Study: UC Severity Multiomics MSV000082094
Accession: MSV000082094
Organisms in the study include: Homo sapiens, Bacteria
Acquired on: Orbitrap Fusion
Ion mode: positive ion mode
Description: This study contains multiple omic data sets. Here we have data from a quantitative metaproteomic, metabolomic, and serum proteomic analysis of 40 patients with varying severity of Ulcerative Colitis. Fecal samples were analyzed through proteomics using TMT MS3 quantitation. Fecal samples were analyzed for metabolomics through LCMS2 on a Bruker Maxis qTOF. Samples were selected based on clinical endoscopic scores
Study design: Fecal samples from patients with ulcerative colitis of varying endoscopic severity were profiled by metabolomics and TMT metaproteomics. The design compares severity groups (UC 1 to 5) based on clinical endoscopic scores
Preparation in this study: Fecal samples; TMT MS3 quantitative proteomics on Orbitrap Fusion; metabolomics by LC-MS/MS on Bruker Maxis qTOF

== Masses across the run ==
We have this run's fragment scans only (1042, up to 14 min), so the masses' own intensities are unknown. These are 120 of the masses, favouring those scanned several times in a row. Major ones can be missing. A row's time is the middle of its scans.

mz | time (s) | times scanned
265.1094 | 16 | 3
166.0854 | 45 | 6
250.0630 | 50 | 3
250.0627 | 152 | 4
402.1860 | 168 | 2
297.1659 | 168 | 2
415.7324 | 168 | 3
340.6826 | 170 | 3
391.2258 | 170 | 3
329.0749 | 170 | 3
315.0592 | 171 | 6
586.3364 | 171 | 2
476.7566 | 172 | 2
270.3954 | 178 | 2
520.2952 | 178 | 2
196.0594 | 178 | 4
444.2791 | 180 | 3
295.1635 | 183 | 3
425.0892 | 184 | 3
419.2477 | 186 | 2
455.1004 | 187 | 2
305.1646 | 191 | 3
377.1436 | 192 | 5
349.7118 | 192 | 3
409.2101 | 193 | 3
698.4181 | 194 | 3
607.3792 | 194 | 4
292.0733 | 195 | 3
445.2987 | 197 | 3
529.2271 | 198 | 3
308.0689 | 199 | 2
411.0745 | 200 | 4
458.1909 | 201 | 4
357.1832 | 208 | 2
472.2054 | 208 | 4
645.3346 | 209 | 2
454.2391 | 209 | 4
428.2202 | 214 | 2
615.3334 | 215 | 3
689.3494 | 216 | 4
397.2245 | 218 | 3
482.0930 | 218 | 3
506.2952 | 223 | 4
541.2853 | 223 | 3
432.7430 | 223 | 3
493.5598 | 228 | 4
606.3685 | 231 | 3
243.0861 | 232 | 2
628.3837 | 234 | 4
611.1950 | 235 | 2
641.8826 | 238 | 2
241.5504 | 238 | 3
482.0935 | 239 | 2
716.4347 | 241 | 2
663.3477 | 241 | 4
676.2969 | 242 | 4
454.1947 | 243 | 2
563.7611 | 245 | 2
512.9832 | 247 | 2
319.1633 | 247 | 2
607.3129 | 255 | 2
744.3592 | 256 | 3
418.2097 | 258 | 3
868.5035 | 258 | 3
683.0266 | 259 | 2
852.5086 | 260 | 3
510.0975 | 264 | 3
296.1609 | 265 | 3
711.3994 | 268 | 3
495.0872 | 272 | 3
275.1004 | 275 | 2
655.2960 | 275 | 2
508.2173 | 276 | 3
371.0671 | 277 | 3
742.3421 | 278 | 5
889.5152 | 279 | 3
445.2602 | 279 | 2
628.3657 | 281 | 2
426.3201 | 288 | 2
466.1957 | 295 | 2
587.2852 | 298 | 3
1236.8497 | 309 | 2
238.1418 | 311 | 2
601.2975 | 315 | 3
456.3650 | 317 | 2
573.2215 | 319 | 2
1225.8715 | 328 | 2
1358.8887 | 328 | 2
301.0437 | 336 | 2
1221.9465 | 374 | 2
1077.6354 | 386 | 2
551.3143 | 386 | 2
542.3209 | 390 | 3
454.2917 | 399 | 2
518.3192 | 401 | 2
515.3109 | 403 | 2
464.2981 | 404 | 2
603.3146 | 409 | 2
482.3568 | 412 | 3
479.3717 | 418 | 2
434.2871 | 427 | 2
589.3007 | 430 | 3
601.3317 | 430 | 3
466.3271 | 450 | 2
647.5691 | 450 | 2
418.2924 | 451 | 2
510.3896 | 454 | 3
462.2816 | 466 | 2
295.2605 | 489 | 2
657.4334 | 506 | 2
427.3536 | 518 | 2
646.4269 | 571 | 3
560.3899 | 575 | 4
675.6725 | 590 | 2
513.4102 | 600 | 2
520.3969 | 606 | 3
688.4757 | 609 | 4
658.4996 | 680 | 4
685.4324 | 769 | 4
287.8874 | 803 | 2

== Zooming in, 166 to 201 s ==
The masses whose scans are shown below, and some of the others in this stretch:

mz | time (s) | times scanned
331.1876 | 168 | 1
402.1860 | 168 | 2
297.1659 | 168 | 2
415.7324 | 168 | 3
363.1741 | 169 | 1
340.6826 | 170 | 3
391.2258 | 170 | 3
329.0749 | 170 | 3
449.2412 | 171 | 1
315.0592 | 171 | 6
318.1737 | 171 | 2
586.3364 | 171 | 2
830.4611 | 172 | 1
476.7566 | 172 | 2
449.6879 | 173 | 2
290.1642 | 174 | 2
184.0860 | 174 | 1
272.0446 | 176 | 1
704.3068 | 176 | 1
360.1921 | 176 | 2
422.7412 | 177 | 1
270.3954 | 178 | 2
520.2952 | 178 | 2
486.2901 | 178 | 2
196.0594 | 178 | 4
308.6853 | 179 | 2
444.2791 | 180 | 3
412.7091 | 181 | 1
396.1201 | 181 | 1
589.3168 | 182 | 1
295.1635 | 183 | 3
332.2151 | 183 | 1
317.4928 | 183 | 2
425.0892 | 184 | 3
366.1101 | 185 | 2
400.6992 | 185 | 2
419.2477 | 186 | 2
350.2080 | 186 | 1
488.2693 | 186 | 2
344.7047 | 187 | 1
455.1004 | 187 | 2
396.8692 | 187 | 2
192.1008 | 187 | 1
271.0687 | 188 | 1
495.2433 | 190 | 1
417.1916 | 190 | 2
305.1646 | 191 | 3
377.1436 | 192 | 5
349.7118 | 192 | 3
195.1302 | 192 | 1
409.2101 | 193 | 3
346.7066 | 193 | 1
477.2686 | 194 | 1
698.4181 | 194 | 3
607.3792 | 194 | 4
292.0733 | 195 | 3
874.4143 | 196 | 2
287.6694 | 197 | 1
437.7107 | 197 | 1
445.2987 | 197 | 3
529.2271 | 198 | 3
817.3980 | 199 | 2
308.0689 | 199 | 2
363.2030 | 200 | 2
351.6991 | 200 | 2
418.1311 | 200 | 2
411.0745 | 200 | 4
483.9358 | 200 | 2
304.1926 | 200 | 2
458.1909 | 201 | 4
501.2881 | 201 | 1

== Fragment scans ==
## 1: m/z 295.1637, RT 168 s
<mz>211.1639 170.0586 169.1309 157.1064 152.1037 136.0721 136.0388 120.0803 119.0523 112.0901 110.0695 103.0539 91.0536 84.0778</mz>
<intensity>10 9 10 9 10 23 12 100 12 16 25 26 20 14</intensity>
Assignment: C15H23N2O4+; most likely C15H22N2O4 as [M+H]+. No structure assigned. (p = 0.94)

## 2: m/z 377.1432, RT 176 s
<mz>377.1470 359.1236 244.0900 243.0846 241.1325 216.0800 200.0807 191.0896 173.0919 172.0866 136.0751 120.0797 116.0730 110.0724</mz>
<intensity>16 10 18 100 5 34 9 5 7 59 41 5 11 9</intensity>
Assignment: Tentatively Riboflavin, Cc1cc2nc3c(=O)[nH]c(=O)nc-3n(CC(O)C(O)C(O)CO)c2cc1C (C17H20N4O6, [M+H]+). (p = 0.67). Class: Pteridines and derivatives.
Candidates for C17H20N4O6 [M+H]+, with the chance of each: Riboflavin, Cc1cc2nc3c(=O)[nH]c(=O)nc-3n(CC(O)C(O)C(O)CO)c2cc1C 67%; Cc1cc2nc3[nH]c(=O)n(CC(O)C(O)C(O)CO)c(=O)c3nc2cc1C 10%; Cc1cccc2c1nc1c(=O)n(C)c(=O)nc-1n2CC(O)C(O)C(O)CO 5%; Cc1cc2nc(-c3nnco3)c(=O)n(CC(O)C(O)C(O)CO)c2cc1C 4%; none of these 14%

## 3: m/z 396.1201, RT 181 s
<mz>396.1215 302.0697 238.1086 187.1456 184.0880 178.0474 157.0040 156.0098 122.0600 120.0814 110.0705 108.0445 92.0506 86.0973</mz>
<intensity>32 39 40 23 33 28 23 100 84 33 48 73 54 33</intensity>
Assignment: Small ions: 120.0814 C8H10N+, 86.0973 C5H12N+. Often a marker: 120.0814 (phenylalanine immonium), 86.0973 (leucine or isoleucine immonium); isomers are possible. Formula: undetermined. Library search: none.

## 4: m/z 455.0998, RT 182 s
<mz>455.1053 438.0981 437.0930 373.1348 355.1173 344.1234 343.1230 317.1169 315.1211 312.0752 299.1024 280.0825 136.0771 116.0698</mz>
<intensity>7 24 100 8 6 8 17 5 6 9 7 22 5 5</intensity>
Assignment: Neutral losses: H2O to 437.0930. Small ions: 116.0698 C5H10NO2+. Tentative formulas, best first: C19H21FN2O8P+ 0.23. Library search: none.

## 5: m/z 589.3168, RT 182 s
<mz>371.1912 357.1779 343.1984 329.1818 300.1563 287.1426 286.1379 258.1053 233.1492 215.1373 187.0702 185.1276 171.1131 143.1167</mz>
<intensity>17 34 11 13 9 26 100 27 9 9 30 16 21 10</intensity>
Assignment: C25H45N6O10+; most likely C25H44N6O10 as [M+H]+. No structure assigned. (p = 0.97) Class: Carboxylic acids and derivatives.

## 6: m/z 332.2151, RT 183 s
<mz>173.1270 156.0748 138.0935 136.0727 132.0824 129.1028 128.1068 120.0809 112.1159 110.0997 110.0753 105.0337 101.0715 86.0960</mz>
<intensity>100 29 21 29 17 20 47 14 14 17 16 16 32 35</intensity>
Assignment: C15H30N3O5+; most likely C15H29N3O5 as [M+H]+. No structure assigned. This scan alone may not settle the call. (p = 0.83).
Candidates for C15H29N3O5 [M+H]+, with the chance of each: Thr-Val-Ile, CCC(C)C(NC(=O)C(NC(=O)C(N)C(C)O)C(C)C)C(=O)O 15%; Thr-Val-Leu, CC(C)CC(NC(=O)C(NC(=O)C(N)C(C)O)C(C)C)C(=O)O 14%; none of these 71%

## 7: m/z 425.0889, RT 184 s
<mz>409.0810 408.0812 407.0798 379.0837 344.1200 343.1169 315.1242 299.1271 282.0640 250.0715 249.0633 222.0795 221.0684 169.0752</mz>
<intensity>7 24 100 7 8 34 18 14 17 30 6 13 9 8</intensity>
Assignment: Neutral losses: H2O to 407.0798. C20H17N4O5S+; most likely C20H16N4O5S as [M+H]+. No structure assigned. This scan alone may not settle the call. (p = 0.88)

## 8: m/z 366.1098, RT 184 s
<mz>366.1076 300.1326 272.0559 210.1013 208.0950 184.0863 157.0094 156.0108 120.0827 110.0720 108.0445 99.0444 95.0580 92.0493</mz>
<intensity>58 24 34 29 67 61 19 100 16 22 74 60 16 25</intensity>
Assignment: Best ion formula, uncertain: C16H20N3O5S+. (p = 0.70) Class: Benzene and substituted derivatives.

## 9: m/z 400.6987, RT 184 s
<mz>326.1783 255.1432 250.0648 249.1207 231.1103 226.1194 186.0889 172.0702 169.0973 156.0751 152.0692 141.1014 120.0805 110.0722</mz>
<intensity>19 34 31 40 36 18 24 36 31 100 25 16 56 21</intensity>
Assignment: Small ions: 172.0702 C6H10N3O3+, 120.0805 C8H10N+. Often a marker: 120.0805 (phenylalanine immonium); isomers are possible. Formula: undetermined. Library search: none.

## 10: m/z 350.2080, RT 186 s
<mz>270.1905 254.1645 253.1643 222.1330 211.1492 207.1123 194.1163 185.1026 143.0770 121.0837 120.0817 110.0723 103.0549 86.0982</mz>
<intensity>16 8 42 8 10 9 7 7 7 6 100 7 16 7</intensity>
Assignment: Small ions: 120.0817 C8H10N+, 103.0549 C8H7+. Often a marker: 120.0817 (phenylalanine immonium); isomers are possible. Formula: undetermined. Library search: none.

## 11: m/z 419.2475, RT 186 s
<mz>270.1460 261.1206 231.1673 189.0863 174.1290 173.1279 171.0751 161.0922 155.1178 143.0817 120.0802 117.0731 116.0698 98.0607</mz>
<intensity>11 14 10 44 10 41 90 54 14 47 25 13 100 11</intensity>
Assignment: [M+H]+ of C18H34N4O7; a weak lead is CC(C)CC(NC(=O)C(NC(=O)C(NC(=O)C(N)CO)C(C)O)C(C)C)C(=O)O or something close to it. (p = 0.51).
Candidates for C18H34N4O7 [M+H]+, with the chance of each: CC(C)CC(NC(=O)C(NC(=O)C(NC(=O)C(N)CO)C(C)O)C(C)C)C(=O)O 22%; CCC(C)C(NC(=O)C(NC(=O)C(NC(=O)C(N)CO)C(C)O)C(C)C)C(=O)O (in silico) 4%; none of these 74%

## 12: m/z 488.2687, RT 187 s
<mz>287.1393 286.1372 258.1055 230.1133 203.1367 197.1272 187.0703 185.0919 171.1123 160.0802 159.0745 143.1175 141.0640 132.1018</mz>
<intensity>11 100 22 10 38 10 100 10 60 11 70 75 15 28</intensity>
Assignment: C21H38N5O8+; most likely C21H37N5O8 as [M+H]+. No structure assigned. (p = 0.98).
Candidates for C21H37N5O8 [M+H]+, with the chance of each: CC(C)CC(NC(=O)C(C)NC(=O)C(CC(=O)O)NC(=O)C(C)NC(=O)C(N)C(C)C)C(=O)O (in silico) 8%; CCC(C)C(NC(=O)C(C)NC(=O)C(CC(=O)O)NC(=O)C(C)NC(=O)C(N)C(C)C)C(=O)O (in silico) 3%; none of these 89%

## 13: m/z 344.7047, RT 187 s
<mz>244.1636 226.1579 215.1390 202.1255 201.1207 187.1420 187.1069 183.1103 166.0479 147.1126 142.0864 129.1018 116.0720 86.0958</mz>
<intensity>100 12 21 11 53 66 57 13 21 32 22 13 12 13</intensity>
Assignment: Small ions: 86.0958 C5H12N+. Formula: undetermined. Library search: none.

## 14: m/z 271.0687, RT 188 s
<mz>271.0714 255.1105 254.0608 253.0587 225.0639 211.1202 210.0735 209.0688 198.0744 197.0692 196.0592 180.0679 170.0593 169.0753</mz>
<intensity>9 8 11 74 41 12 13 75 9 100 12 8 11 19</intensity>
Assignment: C14H11N2O4+; most likely C14H10N2O4 as [M+H]+. No structure assigned. (p = 0.93)

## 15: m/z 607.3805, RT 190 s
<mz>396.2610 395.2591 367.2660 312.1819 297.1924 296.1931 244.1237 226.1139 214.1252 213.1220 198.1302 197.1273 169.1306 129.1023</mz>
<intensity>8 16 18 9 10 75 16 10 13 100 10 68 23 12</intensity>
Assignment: [M+H]+ of C30H50N6O7; a weak lead is CC(C)C(NC(=O)C1CCCN1)C(=O)NC(C(=O)NC(C(=O)N1CCCC1C(=O)N1CCCC1C(=O)O)C(C)C)C(C)C or something close to it. (p = 0.61) Class: Polypeptides.

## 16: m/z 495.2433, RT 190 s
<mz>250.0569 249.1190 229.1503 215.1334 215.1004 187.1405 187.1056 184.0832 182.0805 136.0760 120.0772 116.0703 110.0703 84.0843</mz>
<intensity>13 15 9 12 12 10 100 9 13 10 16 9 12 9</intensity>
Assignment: Best ion formula, uncertain: C23H35N4O8+. This spectrum alone may not be enough to confirm it. Much of the strong signal is not assigned to this ion.

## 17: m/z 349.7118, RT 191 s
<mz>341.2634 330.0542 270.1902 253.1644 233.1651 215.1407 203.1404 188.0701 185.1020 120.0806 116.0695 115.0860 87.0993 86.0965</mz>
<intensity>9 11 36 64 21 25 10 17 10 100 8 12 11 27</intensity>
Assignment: Small ions: 120.0806 C8H10N+, 116.0695 C5H10NO2+, 115.0860 C5H11N2O+, 86.0965 C5H12N+. Often a marker: 120.0806 (phenylalanine immonium), 86.0965 (leucine or isoleucine immonium); isomers are possible. Formula: undetermined. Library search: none.

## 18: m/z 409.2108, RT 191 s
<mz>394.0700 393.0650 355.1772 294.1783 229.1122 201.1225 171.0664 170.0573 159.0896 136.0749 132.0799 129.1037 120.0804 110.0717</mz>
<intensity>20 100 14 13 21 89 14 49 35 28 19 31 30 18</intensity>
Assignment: Small ions: 120.0804 C8H10N+. Often a marker: 120.0804 (phenylalanine immonium); isomers are possible. Formula: undetermined. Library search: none.

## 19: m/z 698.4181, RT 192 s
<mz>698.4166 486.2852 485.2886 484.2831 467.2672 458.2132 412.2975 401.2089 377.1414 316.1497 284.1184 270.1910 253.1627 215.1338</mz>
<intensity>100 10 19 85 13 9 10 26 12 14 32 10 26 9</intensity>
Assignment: Formula: undetermined. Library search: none.

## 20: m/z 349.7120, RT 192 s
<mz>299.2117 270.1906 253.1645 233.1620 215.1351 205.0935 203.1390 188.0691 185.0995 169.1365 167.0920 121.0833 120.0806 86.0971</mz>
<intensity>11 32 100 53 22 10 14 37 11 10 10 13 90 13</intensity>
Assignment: Small ions: 120.0806 C8H10N+, 86.0971 C5H12N+. Often a marker: 120.0806 (phenylalanine immonium); isomers are possible. Formula: undetermined. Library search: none.

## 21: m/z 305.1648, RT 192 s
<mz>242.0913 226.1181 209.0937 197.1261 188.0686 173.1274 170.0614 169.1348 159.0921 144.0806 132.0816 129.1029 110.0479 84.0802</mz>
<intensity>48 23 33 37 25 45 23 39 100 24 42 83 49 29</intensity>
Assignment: Small ions: 144.0806 C10H10N+, 132.0816 C9H10N+, 129.1029 C6H13N2O+, 84.0802 C5H10N+. Often a marker: 84.0802 (lysine or pipecolate immonium); isomers are possible. Formula: undetermined. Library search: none.

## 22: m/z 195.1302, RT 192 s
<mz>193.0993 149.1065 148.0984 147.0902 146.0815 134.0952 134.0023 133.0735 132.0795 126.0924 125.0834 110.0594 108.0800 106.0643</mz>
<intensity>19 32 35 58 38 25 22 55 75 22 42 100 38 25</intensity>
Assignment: Formula: undetermined. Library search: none.

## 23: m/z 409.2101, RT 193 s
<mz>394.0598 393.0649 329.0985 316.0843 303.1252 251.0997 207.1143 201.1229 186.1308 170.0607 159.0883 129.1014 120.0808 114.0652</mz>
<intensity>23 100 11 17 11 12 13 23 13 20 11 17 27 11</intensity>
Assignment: Small ions: 120.0808 C8H10N+, 114.0652 C4H8N3O+. Often a marker: 120.0808 (phenylalanine immonium); isomers are possible. Formula: undetermined. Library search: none.

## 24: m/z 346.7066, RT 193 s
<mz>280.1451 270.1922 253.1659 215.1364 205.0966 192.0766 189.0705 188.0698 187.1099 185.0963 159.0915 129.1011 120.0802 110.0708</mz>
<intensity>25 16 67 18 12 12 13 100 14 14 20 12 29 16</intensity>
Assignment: Small ions: 120.0802 C8H10N+. Often a marker: 120.0802 (phenylalanine immonium); isomers are possible. Formula: undetermined. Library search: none.

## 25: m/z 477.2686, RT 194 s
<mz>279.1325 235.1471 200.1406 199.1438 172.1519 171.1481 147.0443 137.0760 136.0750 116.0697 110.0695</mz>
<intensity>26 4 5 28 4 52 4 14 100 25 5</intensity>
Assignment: C24H37N4O6+; most likely C24H36N4O6 as [M+H]+. No structure assigned. (p = 0.98).
Candidates for C24H36N4O6 [M+H]+, with the chance of each: CC(C)C(N)C(=O)NC(C(=O)NC(Cc1ccc(O)cc1)C(=O)N1CCCC1C(=O)O)C(C)C (in silico) 22%; none of these 78%

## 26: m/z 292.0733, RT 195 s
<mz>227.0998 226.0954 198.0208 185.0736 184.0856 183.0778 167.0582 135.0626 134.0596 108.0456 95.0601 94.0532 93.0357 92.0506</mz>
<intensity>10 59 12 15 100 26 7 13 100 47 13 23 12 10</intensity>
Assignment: [M+H]+ of C13H13N3O3S, probably CC(=O)Nc1ccc(S(=O)(=O)Nc2ccccn2)cc1. (p = 0.79). Class: Benzene and substituted derivatives.
Candidates for C13H13N3O3S [M+H]+, with the chance of each: CC(=O)Nc1ccc(S(=O)(=O)Nc2ccccn2)cc1 79%; none of these 21%

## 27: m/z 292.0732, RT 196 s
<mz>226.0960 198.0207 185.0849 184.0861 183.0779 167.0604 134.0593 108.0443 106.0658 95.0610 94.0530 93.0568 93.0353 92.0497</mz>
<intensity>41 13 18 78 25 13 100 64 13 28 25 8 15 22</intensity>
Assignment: [M+H]+ of C13H13N3O3S, probably CC(=O)Nc1ccc(S(=O)(=O)Nc2ccccn2)cc1. (p = 0.78). Class: Benzene and substituted derivatives.
Candidates for C13H13N3O3S [M+H]+, with the chance of each: CC(=O)Nc1ccc(S(=O)(=O)Nc2ccccn2)cc1 78%; none of these 22%

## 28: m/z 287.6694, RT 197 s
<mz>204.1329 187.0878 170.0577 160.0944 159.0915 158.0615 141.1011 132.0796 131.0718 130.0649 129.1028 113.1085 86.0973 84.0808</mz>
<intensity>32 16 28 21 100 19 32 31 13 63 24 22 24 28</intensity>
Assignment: Small ions: 86.0973 C5H12N+, 84.0808 C5H10N+. Often a marker: 86.0973 (leucine or isoleucine immonium), 84.0808 (lysine or pipecolate immonium); isomers are possible. Formula: undetermined. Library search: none.

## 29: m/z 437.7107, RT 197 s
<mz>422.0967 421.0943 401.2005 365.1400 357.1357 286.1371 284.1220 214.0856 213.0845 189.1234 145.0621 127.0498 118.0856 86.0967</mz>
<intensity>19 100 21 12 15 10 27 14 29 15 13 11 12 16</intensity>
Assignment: Small ions: 118.0856 C5H12NO2+, 86.0967 C5H12N+. Often a marker: 86.0967 (leucine or isoleucine immonium); isomers are possible. Formula: undetermined. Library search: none.

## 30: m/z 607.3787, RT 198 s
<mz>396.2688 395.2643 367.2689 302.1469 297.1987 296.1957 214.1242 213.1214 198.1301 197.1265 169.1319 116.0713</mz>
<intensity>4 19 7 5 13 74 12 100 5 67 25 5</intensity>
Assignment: [M+H]+ of C30H50N6O7; a weak lead is CC(C)C(NC(=O)C1CCCN1)C(=O)NC(C(=O)NC(C(=O)N1CCCC1C(=O)N1CCCC1C(=O)O)C(C)C)C(C)C or something close to it. (p = 0.64) Class: Polypeptides.

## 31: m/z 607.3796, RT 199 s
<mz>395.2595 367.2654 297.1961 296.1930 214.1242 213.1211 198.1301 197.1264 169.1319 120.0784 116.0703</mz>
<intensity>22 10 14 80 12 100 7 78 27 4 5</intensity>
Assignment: [M+H]+ of C30H50N6O7; a weak lead is CC(C)C(NC(=O)C1CCCN1)C(=O)NC(C(=O)NC(C(=O)N1CCCC1C(=O)N1CCCC1C(=O)O)C(C)C)C(C)C or something close to it. (p = 0.65) Class: Polypeptides.

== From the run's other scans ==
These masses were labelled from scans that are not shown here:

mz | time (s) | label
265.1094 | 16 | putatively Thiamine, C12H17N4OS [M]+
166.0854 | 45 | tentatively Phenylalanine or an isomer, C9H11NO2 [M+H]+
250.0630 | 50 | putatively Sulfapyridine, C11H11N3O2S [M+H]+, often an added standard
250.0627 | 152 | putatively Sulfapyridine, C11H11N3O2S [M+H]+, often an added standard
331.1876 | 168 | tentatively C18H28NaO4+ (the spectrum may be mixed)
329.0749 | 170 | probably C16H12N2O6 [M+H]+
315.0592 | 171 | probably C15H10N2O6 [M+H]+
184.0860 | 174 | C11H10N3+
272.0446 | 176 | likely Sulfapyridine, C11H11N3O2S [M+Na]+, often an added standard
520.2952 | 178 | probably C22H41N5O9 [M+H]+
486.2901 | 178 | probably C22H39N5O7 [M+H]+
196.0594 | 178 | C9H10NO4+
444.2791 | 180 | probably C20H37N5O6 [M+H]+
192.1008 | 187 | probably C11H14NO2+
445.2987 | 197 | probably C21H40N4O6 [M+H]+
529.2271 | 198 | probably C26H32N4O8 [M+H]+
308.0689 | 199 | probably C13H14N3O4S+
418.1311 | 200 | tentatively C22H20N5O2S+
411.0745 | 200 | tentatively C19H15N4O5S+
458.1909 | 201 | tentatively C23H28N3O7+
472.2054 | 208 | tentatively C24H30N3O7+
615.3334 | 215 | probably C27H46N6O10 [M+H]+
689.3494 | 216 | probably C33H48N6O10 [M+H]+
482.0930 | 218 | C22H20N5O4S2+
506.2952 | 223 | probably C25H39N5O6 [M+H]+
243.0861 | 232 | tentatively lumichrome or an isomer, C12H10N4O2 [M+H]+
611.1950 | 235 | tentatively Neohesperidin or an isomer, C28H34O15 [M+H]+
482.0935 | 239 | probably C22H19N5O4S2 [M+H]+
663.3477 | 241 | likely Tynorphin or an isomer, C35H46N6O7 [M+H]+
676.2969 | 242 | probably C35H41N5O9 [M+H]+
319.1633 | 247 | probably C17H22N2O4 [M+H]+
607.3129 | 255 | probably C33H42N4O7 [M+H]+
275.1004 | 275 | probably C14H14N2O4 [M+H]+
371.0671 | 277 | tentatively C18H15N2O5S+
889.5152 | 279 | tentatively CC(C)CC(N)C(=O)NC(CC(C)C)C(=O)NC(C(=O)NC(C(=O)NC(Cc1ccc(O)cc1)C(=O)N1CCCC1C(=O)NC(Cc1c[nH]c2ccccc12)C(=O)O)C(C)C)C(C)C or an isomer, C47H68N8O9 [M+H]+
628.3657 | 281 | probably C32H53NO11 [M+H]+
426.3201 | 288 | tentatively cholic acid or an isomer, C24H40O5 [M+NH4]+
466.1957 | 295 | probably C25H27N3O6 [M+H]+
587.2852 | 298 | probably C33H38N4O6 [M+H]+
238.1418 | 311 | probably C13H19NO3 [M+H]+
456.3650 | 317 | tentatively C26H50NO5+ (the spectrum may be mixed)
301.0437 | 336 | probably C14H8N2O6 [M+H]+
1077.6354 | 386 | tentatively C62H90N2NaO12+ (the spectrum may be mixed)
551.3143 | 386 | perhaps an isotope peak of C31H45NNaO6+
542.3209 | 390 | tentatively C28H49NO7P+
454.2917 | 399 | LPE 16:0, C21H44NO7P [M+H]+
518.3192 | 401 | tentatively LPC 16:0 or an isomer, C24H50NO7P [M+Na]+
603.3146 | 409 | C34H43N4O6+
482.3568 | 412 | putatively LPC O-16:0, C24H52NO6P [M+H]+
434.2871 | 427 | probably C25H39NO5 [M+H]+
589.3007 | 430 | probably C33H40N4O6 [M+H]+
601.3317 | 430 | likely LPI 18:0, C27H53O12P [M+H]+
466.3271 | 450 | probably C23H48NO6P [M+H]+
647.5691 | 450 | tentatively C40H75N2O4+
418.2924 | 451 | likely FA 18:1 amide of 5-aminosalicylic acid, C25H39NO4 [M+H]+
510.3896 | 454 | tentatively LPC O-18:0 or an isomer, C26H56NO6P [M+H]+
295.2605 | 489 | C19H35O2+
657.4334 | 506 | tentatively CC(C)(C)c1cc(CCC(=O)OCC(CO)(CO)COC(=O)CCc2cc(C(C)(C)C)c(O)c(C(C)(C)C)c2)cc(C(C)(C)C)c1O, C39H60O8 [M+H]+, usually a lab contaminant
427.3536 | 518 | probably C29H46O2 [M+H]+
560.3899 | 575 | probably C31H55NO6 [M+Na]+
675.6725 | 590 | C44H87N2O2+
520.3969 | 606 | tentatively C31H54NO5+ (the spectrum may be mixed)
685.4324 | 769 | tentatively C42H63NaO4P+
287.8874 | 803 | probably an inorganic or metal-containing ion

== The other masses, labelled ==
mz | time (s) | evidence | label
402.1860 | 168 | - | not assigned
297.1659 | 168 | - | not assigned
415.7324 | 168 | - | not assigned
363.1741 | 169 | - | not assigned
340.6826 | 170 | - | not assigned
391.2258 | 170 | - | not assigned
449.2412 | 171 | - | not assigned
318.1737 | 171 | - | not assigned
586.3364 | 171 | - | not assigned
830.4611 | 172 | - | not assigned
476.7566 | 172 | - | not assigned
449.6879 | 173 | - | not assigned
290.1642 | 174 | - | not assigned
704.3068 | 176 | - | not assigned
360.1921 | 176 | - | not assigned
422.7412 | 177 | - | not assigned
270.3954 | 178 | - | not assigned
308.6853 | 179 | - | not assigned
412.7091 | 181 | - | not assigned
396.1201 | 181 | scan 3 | not assigned
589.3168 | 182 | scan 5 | probably C25H44N6O10 [M+H]+
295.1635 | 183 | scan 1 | probably C15H22N2O4 [M+H]+
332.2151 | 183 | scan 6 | probably C15H29N3O5 [M+H]+
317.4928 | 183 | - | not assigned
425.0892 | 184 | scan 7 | probably C20H16N4O5S [M+H]+
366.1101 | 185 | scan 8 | tentatively C16H20N3O5S+
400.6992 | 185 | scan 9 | not assigned
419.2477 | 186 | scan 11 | tentatively CC(C)CC(NC(=O)C(NC(=O)C(NC(=O)C(N)CO)C(C)O)C(C)C)C(=O)O or an isomer, C18H34N4O7 [M+H]+
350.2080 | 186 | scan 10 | not assigned
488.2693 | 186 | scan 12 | probably C21H37N5O8 [M+H]+
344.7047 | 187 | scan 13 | not assigned
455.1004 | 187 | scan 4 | not assigned
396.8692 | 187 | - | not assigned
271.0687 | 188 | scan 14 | probably C14H10N2O4 [M+H]+
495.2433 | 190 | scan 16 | tentatively C23H35N4O8+ (the spectrum may be mixed)
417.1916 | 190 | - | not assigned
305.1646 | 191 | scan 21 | not assigned
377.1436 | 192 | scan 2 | tentatively Riboflavin, C17H20N4O6 [M+H]+
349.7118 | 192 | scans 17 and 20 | not assigned
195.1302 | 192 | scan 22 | not assigned
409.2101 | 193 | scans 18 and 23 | not assigned
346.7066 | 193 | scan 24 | not assigned
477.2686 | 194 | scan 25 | probably C24H36N4O6 [M+H]+
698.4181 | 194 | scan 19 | not assigned
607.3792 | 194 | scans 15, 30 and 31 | tentatively CC(C)C(NC(=O)C1CCCN1)C(=O)NC(C(=O)NC(C(=O)N1CCCC1C(=O)N1CCCC1C(=O)O)C(C)C)C(C)C or an isomer, C30H50N6O7 [M+H]+
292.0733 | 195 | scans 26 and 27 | likely CC(=O)Nc1ccc(S(=O)(=O)Nc2ccccn2)cc1, C13H13N3O3S [M+H]+
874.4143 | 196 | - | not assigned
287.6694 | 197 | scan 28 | not assigned
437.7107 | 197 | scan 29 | not assigned
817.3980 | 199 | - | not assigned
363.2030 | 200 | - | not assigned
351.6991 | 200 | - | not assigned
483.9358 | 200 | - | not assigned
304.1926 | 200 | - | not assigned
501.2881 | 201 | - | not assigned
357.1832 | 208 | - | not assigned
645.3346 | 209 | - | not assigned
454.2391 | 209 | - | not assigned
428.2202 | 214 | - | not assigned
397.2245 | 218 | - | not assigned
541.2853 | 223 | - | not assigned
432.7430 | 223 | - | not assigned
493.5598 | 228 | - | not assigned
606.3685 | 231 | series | likely a PEG-type polymer or detergent, in a series with steps of C2H4O
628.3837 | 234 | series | likely a PEG-type polymer or detergent, in a series with steps of C2H4O
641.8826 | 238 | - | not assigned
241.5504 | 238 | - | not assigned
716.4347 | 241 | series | likely a PEG-type polymer or detergent, in a series with steps of C2H4O
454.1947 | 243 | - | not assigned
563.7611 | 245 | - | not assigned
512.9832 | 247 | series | likely a PEG-type polymer or detergent, in a series with steps of C2H4O
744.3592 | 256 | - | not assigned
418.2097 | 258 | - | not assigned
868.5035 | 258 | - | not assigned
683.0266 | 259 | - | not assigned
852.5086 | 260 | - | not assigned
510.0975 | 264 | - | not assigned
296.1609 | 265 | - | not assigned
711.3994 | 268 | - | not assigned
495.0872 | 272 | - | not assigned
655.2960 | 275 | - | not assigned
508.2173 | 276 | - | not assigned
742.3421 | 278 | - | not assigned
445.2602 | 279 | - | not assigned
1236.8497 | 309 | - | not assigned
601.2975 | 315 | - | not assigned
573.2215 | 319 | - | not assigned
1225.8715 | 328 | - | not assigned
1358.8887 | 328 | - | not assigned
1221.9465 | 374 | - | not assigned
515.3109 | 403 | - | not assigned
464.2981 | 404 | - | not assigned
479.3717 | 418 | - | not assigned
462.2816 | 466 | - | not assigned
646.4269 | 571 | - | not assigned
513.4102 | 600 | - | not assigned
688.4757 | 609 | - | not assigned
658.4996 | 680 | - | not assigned